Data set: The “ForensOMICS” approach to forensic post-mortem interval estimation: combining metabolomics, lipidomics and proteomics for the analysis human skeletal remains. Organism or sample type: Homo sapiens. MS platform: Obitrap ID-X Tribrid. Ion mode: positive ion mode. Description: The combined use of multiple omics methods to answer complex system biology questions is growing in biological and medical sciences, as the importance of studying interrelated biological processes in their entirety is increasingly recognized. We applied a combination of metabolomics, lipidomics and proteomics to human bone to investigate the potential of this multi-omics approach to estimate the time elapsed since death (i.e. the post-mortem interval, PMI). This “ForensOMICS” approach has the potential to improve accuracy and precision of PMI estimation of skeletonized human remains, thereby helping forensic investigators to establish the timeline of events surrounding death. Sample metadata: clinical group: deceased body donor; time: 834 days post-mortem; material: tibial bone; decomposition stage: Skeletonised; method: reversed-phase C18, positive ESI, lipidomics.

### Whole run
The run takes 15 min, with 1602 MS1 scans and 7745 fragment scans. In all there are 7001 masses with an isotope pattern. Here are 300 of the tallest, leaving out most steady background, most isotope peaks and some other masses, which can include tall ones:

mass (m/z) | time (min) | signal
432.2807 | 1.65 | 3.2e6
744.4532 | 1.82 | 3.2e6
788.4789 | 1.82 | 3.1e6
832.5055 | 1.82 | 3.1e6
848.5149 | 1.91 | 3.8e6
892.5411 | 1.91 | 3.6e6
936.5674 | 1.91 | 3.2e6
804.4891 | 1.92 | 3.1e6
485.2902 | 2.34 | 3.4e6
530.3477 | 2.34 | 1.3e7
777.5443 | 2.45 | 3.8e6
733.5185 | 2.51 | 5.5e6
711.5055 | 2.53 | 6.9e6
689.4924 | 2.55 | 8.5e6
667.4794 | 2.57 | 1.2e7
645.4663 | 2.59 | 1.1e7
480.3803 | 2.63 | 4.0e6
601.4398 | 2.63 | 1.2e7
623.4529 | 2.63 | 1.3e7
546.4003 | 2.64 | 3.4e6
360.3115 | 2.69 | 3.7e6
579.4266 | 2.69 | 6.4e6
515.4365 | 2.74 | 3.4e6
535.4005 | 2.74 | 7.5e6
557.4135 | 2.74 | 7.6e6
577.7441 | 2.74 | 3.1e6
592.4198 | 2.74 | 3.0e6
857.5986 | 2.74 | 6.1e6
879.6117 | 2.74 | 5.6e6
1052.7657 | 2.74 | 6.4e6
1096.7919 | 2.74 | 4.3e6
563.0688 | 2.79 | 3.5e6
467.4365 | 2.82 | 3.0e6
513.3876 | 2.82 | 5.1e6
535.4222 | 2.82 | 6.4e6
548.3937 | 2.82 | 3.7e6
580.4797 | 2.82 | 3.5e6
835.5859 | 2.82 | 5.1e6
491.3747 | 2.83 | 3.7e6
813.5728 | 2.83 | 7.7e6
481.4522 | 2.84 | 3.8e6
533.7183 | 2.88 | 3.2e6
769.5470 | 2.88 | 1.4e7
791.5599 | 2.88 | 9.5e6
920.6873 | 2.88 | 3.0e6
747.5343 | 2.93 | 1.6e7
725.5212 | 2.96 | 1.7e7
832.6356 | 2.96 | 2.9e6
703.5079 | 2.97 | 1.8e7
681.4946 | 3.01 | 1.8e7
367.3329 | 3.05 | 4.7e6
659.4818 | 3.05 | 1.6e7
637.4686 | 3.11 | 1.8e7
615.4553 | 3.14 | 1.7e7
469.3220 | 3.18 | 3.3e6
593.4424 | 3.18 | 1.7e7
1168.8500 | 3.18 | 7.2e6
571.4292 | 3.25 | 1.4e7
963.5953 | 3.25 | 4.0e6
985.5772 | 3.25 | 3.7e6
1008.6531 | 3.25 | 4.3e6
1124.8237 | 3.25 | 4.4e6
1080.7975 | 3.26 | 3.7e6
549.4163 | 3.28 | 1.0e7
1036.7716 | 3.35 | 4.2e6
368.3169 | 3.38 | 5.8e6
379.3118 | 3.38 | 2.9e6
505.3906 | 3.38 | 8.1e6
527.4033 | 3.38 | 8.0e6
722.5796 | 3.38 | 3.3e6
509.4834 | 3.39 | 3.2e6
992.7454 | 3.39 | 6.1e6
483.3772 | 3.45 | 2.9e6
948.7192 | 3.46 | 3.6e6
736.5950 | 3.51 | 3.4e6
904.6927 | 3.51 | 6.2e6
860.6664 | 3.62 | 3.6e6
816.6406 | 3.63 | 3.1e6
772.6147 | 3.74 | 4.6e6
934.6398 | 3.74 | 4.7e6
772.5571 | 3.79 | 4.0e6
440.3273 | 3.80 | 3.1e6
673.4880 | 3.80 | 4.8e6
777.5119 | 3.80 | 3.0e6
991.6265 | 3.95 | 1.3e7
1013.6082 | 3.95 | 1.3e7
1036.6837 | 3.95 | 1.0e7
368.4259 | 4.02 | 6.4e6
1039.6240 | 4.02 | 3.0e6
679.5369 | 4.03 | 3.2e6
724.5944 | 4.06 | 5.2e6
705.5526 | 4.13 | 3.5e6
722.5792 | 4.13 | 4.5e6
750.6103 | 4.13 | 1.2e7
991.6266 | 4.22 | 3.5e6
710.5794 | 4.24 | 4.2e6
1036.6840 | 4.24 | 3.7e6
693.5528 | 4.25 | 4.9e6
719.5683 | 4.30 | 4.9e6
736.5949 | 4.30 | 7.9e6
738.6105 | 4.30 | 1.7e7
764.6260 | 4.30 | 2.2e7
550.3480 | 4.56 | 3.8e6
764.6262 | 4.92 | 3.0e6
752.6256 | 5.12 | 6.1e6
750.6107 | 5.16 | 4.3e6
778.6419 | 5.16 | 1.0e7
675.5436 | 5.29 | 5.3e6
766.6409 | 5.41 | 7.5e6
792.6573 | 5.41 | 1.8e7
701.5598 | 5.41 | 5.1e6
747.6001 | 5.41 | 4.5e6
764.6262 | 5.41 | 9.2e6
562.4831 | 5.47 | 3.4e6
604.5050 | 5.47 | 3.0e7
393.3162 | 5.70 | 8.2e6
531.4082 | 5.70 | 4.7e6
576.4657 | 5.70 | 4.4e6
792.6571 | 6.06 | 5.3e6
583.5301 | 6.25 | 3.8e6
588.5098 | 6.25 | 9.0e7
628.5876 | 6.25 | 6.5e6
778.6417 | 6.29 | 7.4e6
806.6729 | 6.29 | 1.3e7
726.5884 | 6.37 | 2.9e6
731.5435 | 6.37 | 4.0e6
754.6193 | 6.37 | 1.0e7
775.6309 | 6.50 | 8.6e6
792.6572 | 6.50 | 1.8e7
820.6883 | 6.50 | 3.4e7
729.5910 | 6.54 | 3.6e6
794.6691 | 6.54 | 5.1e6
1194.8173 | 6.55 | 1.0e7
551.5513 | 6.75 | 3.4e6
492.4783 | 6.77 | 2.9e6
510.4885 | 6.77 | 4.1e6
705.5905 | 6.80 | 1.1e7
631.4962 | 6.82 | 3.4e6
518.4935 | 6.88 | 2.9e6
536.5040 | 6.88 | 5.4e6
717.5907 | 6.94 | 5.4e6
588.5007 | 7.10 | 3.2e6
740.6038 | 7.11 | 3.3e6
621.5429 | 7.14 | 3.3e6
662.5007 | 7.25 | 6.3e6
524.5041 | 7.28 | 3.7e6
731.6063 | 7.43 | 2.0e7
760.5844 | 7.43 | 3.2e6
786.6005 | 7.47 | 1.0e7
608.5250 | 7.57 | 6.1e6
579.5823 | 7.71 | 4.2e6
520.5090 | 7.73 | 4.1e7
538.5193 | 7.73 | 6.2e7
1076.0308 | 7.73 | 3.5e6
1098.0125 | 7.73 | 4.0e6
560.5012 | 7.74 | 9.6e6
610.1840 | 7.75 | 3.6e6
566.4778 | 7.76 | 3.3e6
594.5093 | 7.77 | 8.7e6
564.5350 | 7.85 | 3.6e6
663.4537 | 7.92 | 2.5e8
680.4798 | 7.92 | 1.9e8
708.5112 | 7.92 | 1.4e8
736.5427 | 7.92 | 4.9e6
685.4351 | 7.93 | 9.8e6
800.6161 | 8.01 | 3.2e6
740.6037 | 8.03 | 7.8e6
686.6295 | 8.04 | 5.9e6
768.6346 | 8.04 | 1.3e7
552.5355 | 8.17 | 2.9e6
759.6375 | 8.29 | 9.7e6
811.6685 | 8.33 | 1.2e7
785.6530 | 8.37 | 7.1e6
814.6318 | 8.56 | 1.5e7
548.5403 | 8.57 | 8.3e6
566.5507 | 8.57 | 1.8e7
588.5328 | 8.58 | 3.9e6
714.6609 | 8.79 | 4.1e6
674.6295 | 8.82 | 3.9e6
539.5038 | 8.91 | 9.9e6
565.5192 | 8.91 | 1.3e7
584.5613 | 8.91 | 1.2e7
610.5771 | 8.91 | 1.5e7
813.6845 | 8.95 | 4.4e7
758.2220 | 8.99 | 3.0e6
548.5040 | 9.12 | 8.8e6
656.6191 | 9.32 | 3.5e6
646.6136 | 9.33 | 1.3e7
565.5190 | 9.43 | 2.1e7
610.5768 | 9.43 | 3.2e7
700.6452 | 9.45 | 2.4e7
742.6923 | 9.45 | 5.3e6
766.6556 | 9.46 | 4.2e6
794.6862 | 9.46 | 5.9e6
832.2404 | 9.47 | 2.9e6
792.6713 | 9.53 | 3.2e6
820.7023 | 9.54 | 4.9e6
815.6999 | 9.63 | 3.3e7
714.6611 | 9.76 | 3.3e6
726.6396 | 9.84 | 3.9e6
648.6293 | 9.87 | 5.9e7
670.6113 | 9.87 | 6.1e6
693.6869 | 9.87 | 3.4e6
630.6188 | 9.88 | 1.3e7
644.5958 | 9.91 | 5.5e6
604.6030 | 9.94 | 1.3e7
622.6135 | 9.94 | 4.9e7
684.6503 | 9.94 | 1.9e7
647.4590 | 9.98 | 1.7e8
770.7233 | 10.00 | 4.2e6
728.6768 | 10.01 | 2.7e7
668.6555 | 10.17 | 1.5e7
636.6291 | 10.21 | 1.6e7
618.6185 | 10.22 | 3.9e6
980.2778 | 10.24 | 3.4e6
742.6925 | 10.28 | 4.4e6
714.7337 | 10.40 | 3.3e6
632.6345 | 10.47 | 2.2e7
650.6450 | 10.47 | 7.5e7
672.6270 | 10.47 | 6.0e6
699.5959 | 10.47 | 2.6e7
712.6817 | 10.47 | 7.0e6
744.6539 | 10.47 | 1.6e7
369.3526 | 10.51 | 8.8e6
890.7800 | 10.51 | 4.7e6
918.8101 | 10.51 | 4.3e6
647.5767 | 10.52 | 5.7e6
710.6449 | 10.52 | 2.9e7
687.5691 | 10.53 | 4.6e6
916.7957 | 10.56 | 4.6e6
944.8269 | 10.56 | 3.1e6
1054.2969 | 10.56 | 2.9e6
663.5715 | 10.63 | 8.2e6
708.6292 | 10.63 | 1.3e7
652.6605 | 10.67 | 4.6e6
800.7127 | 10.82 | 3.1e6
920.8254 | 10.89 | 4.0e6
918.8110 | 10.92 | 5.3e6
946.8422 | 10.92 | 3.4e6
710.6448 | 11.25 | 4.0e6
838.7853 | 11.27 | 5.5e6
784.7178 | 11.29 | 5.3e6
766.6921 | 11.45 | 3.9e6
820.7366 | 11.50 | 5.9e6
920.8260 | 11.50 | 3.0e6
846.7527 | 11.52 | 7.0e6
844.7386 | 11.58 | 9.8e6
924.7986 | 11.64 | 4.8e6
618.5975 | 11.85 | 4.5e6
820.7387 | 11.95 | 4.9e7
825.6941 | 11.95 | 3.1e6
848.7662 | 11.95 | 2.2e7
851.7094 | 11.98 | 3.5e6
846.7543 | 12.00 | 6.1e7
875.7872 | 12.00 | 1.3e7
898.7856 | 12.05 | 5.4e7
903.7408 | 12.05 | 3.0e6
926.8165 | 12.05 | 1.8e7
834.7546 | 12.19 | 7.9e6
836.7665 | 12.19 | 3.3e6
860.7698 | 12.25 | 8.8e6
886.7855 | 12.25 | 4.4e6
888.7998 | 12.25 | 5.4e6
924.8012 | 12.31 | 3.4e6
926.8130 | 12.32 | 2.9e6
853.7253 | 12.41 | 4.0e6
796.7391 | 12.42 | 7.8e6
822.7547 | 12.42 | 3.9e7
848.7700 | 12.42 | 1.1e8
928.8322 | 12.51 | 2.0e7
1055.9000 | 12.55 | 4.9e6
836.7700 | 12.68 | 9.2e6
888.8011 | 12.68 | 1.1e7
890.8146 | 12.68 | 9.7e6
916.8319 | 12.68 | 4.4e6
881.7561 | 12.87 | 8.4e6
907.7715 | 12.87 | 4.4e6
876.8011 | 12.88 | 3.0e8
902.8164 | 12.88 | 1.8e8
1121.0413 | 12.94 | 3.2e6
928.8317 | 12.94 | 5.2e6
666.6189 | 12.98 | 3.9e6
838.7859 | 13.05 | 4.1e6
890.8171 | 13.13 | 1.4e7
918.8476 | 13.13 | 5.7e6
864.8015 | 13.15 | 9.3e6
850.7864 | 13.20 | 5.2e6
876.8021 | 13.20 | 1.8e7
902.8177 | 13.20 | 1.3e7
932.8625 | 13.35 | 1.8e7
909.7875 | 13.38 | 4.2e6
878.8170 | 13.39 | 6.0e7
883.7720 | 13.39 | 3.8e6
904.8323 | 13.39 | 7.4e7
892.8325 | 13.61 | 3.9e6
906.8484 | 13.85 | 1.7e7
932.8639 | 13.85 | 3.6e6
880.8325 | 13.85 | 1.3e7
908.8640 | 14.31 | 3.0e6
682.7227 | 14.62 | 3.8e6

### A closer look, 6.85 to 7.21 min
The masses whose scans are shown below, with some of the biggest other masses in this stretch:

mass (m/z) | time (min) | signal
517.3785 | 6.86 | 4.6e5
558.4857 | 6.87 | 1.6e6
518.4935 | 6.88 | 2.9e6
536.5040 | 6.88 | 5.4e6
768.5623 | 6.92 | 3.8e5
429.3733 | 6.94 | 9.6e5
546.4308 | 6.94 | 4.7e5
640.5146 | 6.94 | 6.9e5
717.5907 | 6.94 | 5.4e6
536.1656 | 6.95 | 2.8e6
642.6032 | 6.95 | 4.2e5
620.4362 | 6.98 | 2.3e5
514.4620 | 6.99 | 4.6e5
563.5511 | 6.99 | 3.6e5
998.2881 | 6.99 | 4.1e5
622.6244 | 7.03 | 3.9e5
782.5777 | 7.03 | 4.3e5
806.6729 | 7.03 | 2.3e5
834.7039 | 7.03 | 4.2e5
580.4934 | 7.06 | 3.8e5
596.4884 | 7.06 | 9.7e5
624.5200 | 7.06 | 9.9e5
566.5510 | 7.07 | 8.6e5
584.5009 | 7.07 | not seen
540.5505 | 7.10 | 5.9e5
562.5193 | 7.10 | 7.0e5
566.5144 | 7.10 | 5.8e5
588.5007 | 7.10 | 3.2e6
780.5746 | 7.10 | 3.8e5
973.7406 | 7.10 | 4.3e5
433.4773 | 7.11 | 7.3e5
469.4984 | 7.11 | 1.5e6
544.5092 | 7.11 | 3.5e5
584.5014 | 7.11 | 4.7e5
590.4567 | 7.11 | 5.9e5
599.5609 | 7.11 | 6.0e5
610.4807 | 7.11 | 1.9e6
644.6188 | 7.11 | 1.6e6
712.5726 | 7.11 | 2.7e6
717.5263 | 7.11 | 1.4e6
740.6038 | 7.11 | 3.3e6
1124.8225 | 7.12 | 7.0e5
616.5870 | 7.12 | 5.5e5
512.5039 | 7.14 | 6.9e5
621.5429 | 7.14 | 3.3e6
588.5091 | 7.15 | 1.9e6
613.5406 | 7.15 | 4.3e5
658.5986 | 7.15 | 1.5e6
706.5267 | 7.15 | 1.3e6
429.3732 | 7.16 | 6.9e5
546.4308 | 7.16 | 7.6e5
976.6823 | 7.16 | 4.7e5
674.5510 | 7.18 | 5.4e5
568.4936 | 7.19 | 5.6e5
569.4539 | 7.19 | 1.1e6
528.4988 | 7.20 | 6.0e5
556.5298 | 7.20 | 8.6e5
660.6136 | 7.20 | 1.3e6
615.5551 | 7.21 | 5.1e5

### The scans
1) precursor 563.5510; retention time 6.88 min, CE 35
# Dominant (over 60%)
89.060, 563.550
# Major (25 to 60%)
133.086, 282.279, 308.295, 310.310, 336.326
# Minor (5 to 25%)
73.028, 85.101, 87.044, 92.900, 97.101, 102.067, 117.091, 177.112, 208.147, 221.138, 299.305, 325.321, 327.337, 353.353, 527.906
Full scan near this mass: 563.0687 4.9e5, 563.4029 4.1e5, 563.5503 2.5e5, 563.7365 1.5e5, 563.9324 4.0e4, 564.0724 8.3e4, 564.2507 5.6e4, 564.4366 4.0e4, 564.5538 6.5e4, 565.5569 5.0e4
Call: Ion formula C36H71N2O2+; adduct and structure open. This ion alone may not settle the call. Confidence 0.95.
Fragment ions: 73.028: C3H5O2+ | 85.101: C6H13+ | 87.044: C4H7O2+ | 97.101: C7H13+ | 117.091: C6H13O2+ | 282.279: C18H36NO+ | 299.305: C18H39N2O+ | 308.295: C20H38NO+ | 310.310: C20H40NO+ | 325.321: C20H41N2O+ | 327.337: C20H43N2O+ | 336.326: C22H42NO+ | 353.353: C22H45N2O+ | 563.550: precursor

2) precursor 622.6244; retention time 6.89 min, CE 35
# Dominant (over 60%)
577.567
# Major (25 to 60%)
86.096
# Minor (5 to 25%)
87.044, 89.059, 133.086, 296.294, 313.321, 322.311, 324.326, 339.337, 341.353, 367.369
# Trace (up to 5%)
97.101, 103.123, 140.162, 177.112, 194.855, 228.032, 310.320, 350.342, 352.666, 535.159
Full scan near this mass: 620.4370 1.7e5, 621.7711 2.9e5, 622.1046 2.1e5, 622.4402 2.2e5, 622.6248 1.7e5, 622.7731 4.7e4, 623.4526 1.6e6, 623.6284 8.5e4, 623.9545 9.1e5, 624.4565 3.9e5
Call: Neutral losses: C2H7N to 577.567. By mass alone: 89.059 C4H9O2+, 87.044 C4H7O2+, 86.096 C5H12N+. Often a marker: 89.059 (polyethylene glycol unit), 86.096 (leucine or isoleucine immonium); isomers are possible. No formula scored well. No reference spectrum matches. The spectrum may be mixed.

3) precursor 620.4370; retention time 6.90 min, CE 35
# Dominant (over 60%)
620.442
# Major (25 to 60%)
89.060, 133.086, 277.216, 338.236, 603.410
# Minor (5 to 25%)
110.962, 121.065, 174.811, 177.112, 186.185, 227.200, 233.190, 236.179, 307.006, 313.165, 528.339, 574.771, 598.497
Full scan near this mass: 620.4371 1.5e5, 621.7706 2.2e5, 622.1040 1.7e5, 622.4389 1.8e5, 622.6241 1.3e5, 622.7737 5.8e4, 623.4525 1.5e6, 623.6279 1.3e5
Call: Neutral losses: NH3 to 603.410. By mass alone: 121.065 C8H9O+, 89.060 C4H9O2+. Often a marker: 89.060 (polyethylene glycol unit); isomers are possible. No formula scored well. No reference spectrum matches.

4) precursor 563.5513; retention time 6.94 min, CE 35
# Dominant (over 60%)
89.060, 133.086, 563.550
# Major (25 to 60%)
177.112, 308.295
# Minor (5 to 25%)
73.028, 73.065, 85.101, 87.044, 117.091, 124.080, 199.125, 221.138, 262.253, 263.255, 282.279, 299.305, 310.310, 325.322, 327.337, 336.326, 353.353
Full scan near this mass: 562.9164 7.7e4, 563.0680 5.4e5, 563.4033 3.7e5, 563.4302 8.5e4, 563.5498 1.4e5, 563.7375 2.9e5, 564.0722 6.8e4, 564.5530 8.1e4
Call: Ion formula C36H71N2O2+; adduct and structure open. This ion alone may not settle the call. Confidence 0.94.
Fragment ions: 73.028: C3H5O2+ | 73.065: C4H9O+ | 85.101: C6H13+ | 87.044: C4H7O2+ | 117.091: C6H13O2+ | 262.253: C18H32N+ | 282.279: C18H36NO+ | 299.305: C18H39N2O+ | 308.295: C20H38NO+ | 310.310: C20H40NO+ | 325.322: C20H41N2O+ | 327.337: C20H43N2O+ | 336.326: C22H42NO+ | 353.353: C22H45N2O+ | 563.550: precursor

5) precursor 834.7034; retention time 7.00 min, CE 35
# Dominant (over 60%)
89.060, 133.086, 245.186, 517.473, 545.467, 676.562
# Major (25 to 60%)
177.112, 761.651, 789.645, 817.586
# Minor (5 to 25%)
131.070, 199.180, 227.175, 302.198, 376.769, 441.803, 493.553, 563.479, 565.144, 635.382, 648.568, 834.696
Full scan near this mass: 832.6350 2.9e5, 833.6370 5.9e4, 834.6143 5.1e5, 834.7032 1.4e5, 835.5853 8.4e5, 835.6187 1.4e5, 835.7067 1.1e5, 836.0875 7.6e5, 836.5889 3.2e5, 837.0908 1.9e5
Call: Neutral losses: C2H7N to 789.645. By mass alone: 131.070 C6H11O3+, 89.060 C4H9O2+. Often a marker: 89.060 (polyethylene glycol unit); isomers are possible. No formula scored well. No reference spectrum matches. The spectrum may be mixed.

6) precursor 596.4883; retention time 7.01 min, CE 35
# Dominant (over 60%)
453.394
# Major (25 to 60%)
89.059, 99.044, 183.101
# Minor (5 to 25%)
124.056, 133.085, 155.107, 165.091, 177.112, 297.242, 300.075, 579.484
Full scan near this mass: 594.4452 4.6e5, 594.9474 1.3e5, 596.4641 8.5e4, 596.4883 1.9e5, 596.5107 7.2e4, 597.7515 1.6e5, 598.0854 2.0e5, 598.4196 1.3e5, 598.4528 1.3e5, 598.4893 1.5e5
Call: Best ion formula, uncertain: C35H66NO6+. The call may need more than this one scan. Confidence 0.79.
Fragment ions: 99.044: C5H7O2+ | 155.107: C9H15O2+ | 165.091: C10H13O2+ | 183.101: C10H15O3+ | 297.242: C18H33O3+ | 453.394: C28H53O4+ loss of C7H13NO2 | 579.484: C35H65NO5+•

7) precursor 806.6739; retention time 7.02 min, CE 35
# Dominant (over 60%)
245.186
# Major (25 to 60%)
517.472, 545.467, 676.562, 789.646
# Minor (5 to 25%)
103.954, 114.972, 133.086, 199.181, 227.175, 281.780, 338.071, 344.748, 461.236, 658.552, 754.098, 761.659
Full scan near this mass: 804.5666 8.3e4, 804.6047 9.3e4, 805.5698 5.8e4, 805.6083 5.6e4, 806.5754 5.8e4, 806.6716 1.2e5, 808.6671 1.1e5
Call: Neutral losses: NH3 to 789.646. No formula scored well. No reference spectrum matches.

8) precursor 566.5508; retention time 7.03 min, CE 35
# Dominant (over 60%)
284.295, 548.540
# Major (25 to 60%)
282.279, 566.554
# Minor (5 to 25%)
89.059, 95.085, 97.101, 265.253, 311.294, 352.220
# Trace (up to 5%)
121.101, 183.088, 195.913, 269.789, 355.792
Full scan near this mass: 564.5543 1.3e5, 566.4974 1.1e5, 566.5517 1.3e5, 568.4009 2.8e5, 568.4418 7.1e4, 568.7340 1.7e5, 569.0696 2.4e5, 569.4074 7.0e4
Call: Ion C36H72NO3+, likely [M+H]+ of C36H71NO3; structure open. Confidence 0.95.
Fragment ions: 95.085: C7H11+ | 97.101: C7H13+ | 121.101: C9H13+ | 265.253: C18H33O+ | 282.279: C18H36NO+ | 284.295: C18H38NO+ | 311.294: C20H39O2+ | 548.540: C36H70NO2+ loss of H2O | 566.554: precursor

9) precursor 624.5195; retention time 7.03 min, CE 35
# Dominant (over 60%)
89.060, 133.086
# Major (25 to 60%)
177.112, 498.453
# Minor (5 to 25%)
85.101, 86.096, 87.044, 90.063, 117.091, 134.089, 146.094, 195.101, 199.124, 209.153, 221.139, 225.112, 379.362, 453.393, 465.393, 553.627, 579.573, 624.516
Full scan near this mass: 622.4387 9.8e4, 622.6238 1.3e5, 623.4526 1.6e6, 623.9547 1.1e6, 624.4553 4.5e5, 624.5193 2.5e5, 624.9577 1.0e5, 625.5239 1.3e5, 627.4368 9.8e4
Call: Best ion formula, uncertain: C37H70NO6+. Confidence 0.76. The spectrum may be mixed.
Fragment ions: 85.101: C6H13+ | 87.044: C4H7O2+ | 117.091: C6H13O2+ | 195.101: C11H15O3+ | 209.153: C13H21O2+ | 225.112: C12H17O4+ | 453.393: C28H53O4+ loss of C9H17NO2 | 465.393: C29H53O4+ loss of C8H17NO2 | 498.453: C30H60NO4+ loss of C7H10O2 | 624.516: precursor

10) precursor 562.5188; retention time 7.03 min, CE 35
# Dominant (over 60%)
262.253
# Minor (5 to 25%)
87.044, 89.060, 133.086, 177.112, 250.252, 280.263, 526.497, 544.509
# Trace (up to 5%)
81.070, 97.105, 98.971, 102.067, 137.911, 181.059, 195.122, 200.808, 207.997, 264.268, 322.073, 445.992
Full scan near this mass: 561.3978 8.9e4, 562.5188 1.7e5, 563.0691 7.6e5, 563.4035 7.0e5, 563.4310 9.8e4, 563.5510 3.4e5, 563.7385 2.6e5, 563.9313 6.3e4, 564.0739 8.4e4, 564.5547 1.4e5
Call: Tentatively the lipid Cer 36:3;O2 (C36H67NO3, [M+H]+). Confidence 0.62. The spectrum may be mixed.
Fragment ions: 81.070: C6H9+ | 87.044: C4H7O2+ | 250.252: C17H32N+ | 262.253: C18H32N+ | 264.268: C18H34N+ | 280.263: C18H34NO+ | 526.497: C36H64NO+ loss of 2 H2O | 544.509: C36H66NO2+ loss of H2O

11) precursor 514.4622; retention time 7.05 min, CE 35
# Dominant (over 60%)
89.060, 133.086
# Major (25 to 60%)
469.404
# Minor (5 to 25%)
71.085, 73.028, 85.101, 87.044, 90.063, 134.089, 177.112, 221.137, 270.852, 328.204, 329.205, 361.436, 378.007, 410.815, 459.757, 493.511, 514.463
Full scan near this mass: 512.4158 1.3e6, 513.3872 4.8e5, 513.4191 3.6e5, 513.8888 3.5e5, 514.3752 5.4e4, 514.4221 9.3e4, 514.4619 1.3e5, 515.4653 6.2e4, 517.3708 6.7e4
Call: By mass alone: 89.060 C4H9O2+, 87.044 C4H7O2+, 85.101 C6H13+, 73.028 C3H5O2+, 71.085 C5H11+. Often a marker: 89.060 (polyethylene glycol unit); isomers are possible. No formula scored well. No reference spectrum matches. The spectrum may be mixed.

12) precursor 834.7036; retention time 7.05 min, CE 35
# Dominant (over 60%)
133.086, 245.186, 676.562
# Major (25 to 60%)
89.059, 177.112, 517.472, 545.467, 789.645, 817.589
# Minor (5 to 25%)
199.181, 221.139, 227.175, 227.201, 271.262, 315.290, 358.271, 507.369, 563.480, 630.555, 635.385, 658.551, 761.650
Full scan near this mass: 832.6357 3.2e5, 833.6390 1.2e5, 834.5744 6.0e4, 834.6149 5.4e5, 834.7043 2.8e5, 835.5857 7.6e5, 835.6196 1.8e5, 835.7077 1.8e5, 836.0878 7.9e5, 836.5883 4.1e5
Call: Neutral losses: C2H7N to 789.645. By mass alone: 89.059 C4H9O2+. Often a marker: 89.059 (polyethylene glycol unit); isomers are possible. No formula scored well. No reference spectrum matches. The spectrum may be mixed.

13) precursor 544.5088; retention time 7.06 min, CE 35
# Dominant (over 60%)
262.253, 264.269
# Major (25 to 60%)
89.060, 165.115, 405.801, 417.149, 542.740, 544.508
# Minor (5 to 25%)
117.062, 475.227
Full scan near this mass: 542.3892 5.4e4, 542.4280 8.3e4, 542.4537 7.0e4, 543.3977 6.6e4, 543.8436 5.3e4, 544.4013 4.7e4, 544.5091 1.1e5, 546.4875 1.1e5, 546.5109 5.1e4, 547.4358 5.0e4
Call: Elutes with scan 10, and the two masses fit one molecule, C36H67NO3, as [M+H]+ there and [M+H-H2O]+ here. So this ion is probably C36H66NO2+.
Fragment ions: 165.115: C10H15NO+• | 262.253: C18H32N+ | 264.269: C18H34N+ | 544.508: precursor

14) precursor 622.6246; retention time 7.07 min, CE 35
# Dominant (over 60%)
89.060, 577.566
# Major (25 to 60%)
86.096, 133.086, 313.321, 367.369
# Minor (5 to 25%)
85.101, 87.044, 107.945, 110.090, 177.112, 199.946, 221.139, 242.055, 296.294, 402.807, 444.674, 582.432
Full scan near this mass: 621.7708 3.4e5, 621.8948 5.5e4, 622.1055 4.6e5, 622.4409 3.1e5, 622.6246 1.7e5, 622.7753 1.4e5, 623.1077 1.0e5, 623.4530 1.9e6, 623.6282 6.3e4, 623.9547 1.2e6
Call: Neutral losses: C2H7N to 577.566. By mass alone: 89.060 C4H9O2+, 87.044 C4H7O2+, 86.096 C5H12N+, 85.101 C6H13+. Often a marker: 89.060 (polyethylene glycol unit), 86.096 (leucine or isoleucine immonium); isomers are possible. No formula scored well. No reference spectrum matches. The spectrum may be mixed.

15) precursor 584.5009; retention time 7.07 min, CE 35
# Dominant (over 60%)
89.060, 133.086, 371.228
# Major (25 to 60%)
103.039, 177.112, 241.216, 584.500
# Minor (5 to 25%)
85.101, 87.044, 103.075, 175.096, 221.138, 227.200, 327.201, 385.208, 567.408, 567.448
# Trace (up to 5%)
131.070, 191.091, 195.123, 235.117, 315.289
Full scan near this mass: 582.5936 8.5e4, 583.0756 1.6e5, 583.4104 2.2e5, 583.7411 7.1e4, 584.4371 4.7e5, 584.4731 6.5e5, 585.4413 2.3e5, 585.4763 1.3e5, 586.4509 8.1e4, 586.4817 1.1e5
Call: Likely the lipid Cer 36:3;O2 (C36H67NO3, [M+Na]+). This ion alone may not settle the call. Confidence 0.72.
Fragment ions: 85.101: C6H13+ | 87.044: C4H7O2+ | 103.039: C4H7O3+ | 103.075: C5H11O2+ | 131.070: C6H11O3+ | 227.200: C14H27O2+ | 241.216: C15H29O2+ | 584.500: precursor

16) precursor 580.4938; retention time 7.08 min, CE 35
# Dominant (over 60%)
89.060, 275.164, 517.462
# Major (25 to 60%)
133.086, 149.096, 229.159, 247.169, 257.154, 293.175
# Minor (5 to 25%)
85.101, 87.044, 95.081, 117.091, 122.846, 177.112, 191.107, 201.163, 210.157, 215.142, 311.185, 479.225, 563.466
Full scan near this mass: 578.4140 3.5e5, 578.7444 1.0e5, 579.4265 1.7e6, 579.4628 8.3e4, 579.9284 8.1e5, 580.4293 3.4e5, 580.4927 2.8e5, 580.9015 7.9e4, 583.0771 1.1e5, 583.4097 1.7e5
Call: Ion C35H66NO5+, likely [M+NH4]+ of C35H62O5; structure open. Confidence 0.96.
Fragment ions: 85.101: C6H13+ | 87.044: C4H7O2+ | 117.091: C6H13O2+ | 149.096: C10H13O+ | 191.107: C12H15O2+ | 201.163: C15H21+ | 215.142: C15H19O+ | 229.159: C16H21O+ | 247.169: C16H23O2+ | 257.154: C17H21O2+ | 275.164: C17H23O3+ | 293.175: C17H25O4+ | 311.185: C17H27O5+ | 517.462: C34H61O3+ loss of CH5NO2 | 563.466: C35H63O5+ loss of NH3

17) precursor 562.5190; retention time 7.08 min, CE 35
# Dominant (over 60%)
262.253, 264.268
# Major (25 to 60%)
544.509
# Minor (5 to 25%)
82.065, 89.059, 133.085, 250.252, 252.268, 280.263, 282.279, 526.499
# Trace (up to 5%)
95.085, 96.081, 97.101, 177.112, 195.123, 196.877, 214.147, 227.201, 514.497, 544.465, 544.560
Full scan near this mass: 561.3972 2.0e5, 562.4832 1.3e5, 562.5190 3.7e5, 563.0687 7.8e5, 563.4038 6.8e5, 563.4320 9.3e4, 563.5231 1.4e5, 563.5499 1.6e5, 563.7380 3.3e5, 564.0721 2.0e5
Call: Ion C36H68NO3+, likely [M+H]+ of C36H67NO3; structure open. Confidence 0.91.
Fragment ions: 82.065: C5H8N+ | 95.085: C7H11+ | 250.252: C17H32N+ | 252.268: C17H34N+ | 262.253: C18H32N+ | 264.268: C18H34N+ | 280.263: C18H34NO+ | 282.279: C18H36NO+ | 514.497: C35H64NO+ loss of CH4O2 | 526.499: C36H64NO+ loss of 2 H2O | 544.509: C36H66NO2+ loss of H2O

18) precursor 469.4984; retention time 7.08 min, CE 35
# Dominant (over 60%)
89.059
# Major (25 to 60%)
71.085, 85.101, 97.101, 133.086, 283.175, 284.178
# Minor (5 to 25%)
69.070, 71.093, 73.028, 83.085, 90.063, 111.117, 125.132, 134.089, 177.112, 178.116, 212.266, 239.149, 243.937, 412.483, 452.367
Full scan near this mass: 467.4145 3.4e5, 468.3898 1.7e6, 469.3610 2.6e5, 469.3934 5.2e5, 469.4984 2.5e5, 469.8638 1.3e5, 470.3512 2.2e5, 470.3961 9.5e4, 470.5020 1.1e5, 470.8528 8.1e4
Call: Ion C31H65O2+, likely [M+H]+ of C31H64O2; structure open. Confidence 0.79. Likely class: Fatty Acyls. This scan alone may not settle the call. The spectrum may be mixed.
Fragment ions: 69.070: C5H9+ | 71.085: C5H11+ | 83.085: C6H11+ | 85.101: C6H13+ | 97.101: C7H13+ | 111.117: C8H15+ | 125.132: C9H17+
Structure candidates for C31H64O2 [M+H]+, most likely first: hentriacontane-1,16-diol, CCCCCCCCCCCCCCCC(O)CCCCCCCCCCCCCCCO: 6% | OCCCCCCCCCCCCCCCCCCCCCCCCCCCCCCCO (in silico): 5% | other: 89%

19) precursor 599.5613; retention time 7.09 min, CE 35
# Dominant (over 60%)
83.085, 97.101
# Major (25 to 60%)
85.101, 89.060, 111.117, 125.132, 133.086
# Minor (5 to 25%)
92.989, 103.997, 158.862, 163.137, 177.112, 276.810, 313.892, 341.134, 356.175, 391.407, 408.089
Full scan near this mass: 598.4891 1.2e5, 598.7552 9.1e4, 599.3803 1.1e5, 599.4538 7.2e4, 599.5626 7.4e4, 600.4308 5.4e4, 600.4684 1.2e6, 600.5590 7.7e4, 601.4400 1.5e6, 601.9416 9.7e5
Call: By mass alone: 125.132 C9H17+, 111.117 C8H15+, 97.101 C7H13+, 89.060 C4H9O2+, 85.101 C6H13+, 83.085 C6H11+. Often a marker: 89.060 (polyethylene glycol unit); isomers are possible. No formula scored well. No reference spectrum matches. The spectrum may be mixed.

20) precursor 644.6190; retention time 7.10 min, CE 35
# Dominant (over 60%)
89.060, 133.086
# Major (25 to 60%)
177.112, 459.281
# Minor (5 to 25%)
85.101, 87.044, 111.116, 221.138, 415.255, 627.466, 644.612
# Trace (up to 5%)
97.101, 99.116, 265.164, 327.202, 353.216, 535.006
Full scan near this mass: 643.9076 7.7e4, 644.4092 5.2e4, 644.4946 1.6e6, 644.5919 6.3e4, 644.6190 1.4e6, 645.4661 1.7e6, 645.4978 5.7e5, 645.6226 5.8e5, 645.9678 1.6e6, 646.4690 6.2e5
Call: By mass alone: 111.116 C8H15+, 89.060 C4H9O2+, 87.044 C4H7O2+, 85.101 C6H13+. Often a marker: 89.060 (polyethylene glycol unit); isomers are possible. No formula scored well. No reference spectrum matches. The spectrum may be mixed.

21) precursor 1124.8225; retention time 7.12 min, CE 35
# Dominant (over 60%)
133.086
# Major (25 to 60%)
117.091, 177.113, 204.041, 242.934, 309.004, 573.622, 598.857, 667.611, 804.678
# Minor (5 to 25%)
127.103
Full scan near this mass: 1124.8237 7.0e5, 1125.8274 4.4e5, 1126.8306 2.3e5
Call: By mass alone: 117.091 C6H13O2+. No formula scored well. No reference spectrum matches.

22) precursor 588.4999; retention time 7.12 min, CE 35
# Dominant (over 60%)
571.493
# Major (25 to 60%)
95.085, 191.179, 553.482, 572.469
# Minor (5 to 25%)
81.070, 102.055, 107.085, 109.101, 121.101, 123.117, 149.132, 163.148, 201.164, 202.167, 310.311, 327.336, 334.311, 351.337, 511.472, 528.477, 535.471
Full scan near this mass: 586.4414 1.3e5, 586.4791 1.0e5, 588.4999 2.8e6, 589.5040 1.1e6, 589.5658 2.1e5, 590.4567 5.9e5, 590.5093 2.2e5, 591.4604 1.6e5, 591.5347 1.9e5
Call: Best ion formula, uncertain: C37H66NO4+. Confidence 0.55.
Fragment ions: 81.070: C6H9+ | 95.085: C7H11+ | 102.055: C4H8NO2+ | 107.085: C8H11+ | 109.101: C8H13+ | 121.101: C9H13+ | 123.117: C9H15+ | 149.132: C11H17+ | 163.148: C12H19+ | 191.179: C14H23+ | 201.164: C15H21+ | 310.311: C20H40NO+ | 334.311: C22H40NO+ | 511.472: C32H63O4+ loss of C5H3N | 528.477: C35H62NO2+ loss of C2H4O2 | 535.471: C34H63O4+ loss of C3H3N | 571.493: C37H65NO3+• | 572.469: C36H62NO4+ loss of CH4

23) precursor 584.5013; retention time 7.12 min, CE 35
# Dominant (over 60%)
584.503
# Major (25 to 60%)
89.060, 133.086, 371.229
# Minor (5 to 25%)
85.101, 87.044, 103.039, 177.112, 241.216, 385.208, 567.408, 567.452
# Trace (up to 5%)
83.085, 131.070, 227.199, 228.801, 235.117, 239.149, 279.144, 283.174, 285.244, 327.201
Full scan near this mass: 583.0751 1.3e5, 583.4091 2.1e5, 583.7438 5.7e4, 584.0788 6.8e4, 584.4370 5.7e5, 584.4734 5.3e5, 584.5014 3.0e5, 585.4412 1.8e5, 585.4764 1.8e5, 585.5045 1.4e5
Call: Elutes with scan 10, and the two masses fit one molecule, C36H67NO3, as [M+H]+ there and [M+Na]+ here. Likely the lipid Cer 36:3;O2 (C36H67NO3, [M+Na]+). This ion alone may not settle the call. Confidence 0.75. The spectrum may be mixed.
Fragment ions: 83.085: C6H11+ | 85.101: C6H13+ | 87.044: C4H7O2+ | 103.039: C4H7O3+ | 131.070: C6H11O3+ | 227.199: C14H27O2+ | 241.216: C15H29O2+ | 584.503: precursor

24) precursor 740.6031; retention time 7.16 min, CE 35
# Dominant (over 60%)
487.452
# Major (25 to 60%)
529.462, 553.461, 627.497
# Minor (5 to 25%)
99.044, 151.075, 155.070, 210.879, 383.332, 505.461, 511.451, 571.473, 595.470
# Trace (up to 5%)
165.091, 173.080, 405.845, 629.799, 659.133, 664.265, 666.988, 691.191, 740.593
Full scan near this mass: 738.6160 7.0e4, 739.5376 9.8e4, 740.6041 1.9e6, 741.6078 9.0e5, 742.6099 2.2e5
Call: Best ion formula, uncertain: C43H82NO8+. This scan alone may not settle the call. Confidence 0.77.
Fragment ions: 99.044: C5H7O2+ | 151.075: C9H11O2+ | 155.070: C8H11O3+ | 165.091: C10H13O2+ | 173.080: C8H13O4+ | 487.452: C33H59O2+ | 505.461: C33H61O3+ | 627.497: C40H67O5+

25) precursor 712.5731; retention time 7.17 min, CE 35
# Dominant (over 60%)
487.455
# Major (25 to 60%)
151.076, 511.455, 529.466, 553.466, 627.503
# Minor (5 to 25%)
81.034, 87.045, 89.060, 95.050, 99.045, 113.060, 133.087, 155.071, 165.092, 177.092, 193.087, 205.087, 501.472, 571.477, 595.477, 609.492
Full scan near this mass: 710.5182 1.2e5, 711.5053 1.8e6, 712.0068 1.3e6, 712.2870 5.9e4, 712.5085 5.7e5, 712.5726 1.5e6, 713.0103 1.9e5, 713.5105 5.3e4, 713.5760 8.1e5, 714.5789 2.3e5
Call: By mass alone: 99.045 C5H7O2+, 95.050 C6H7O+, 89.060 C4H9O2+, 87.045 C4H7O2+, 81.034 C5H5O+. Often a marker: 89.060 (polyethylene glycol unit); isomers are possible. No formula scored well. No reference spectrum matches. The spectrum may be mixed.

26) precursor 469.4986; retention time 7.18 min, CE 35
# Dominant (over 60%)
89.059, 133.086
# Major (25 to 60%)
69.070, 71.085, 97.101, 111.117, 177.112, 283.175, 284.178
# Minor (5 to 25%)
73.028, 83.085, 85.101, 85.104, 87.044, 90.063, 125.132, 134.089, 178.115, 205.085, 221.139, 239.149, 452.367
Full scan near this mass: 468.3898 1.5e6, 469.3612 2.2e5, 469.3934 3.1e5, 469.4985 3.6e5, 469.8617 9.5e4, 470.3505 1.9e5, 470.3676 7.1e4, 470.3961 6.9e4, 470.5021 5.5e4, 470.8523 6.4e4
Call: Ion C31H65O2+, likely [M+H]+ of C31H64O2; structure open. Confidence 0.79. Likely class: Fatty Acyls. This scan alone may not settle the call. The spectrum may be mixed.
Fragment ions: 69.070: C5H9+ | 71.085: C5H11+ | 83.085: C6H11+ | 85.101: C6H13+ | 97.101: C7H13+ | 111.117: C8H15+ | 125.132: C9H17+
Structure candidates for C31H64O2 [M+H]+, most likely first: hentriacontane-1,16-diol, CCCCCCCCCCCCCCCC(O)CCCCCCCCCCCCCCCO: 6% | OCCCCCCCCCCCCCCCCCCCCCCCCCCCCCCCO (in silico): 5% | other: 89%

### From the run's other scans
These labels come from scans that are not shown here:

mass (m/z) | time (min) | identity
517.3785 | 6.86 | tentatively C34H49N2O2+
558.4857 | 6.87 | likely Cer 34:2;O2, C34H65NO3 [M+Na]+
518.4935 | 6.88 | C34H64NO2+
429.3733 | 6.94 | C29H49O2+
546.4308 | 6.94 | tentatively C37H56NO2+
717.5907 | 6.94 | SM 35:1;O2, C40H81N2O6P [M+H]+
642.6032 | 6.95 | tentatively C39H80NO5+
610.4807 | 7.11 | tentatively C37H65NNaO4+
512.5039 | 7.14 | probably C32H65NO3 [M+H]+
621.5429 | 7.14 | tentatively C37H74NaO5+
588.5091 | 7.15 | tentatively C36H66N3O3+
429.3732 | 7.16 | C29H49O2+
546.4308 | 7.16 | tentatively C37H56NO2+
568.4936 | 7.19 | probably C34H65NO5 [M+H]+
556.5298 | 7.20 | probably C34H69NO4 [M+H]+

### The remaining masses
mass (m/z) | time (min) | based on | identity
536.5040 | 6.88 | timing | probably [M+H]+ of the molecule that gives 558.4857 (likely Cer 34:2;O2)
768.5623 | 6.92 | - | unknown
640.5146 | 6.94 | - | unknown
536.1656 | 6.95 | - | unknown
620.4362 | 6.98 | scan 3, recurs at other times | unknown (perhaps background, or a peak's tail)
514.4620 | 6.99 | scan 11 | unknown
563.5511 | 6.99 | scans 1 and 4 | probably C36H71N2O2+
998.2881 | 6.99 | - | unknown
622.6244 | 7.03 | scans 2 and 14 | unknown
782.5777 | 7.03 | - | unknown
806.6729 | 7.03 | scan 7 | unknown
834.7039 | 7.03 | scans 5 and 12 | unknown
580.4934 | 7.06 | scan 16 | probably C35H62O5 [M+NH4]+
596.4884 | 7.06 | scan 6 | tentatively C35H66NO6+
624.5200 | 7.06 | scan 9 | tentatively C37H70NO6+ (the spectrum may be mixed)
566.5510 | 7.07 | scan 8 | probably C36H71NO3 [M+H]+
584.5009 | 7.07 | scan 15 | likely Cer 36:3;O2, C36H67NO3 [M+Na]+ (not in the survey scan, so doubtful)
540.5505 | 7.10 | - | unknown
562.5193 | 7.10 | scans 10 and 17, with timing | probably [M+H]+ of the molecule that gives 584.5014 (likely Cer 36:3;O2)
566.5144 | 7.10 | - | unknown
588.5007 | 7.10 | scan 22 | tentatively C37H66NO4+
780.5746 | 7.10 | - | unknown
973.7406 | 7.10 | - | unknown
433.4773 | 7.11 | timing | probably [M+H-2H2O]+ of the molecule that gives 469.4984 (C31H64O2)
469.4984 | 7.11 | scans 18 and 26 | probably C31H64O2 [M+H]+ (the spectrum may be mixed)
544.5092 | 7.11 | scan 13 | tentatively C36H66NO2+
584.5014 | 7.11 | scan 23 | likely Cer 36:3;O2, C36H67NO3 [M+Na]+ (the spectrum may be mixed)
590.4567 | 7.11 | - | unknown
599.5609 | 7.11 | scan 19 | unknown
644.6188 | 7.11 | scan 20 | unknown
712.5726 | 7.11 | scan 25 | unknown
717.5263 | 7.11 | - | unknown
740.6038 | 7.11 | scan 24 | tentatively C43H82NO8+
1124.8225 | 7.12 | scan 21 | unknown
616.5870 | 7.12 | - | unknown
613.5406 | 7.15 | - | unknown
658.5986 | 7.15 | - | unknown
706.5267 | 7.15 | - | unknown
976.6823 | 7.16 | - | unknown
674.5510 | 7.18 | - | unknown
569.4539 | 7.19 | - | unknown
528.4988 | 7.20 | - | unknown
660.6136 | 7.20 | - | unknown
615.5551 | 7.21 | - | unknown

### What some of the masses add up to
- At 6.87 min, 2 masses probably come from one molecule, likely Cer 34:2;O2 (C34H65NO3): 558.4857 [M+Na]+ and 536.5040 [M+H]+.
- At 7.11 min, 2 masses probably come from one molecule, likely Cer 36:3;O2 (C36H67NO3): 584.5014 [M+Na]+ and 562.5193 [M+H]+.
- At 7.11 min, 2 masses probably come from one molecule, C31H64O2: 469.4984 [M+H]+ and 433.4773 [M+H-2H2O]+.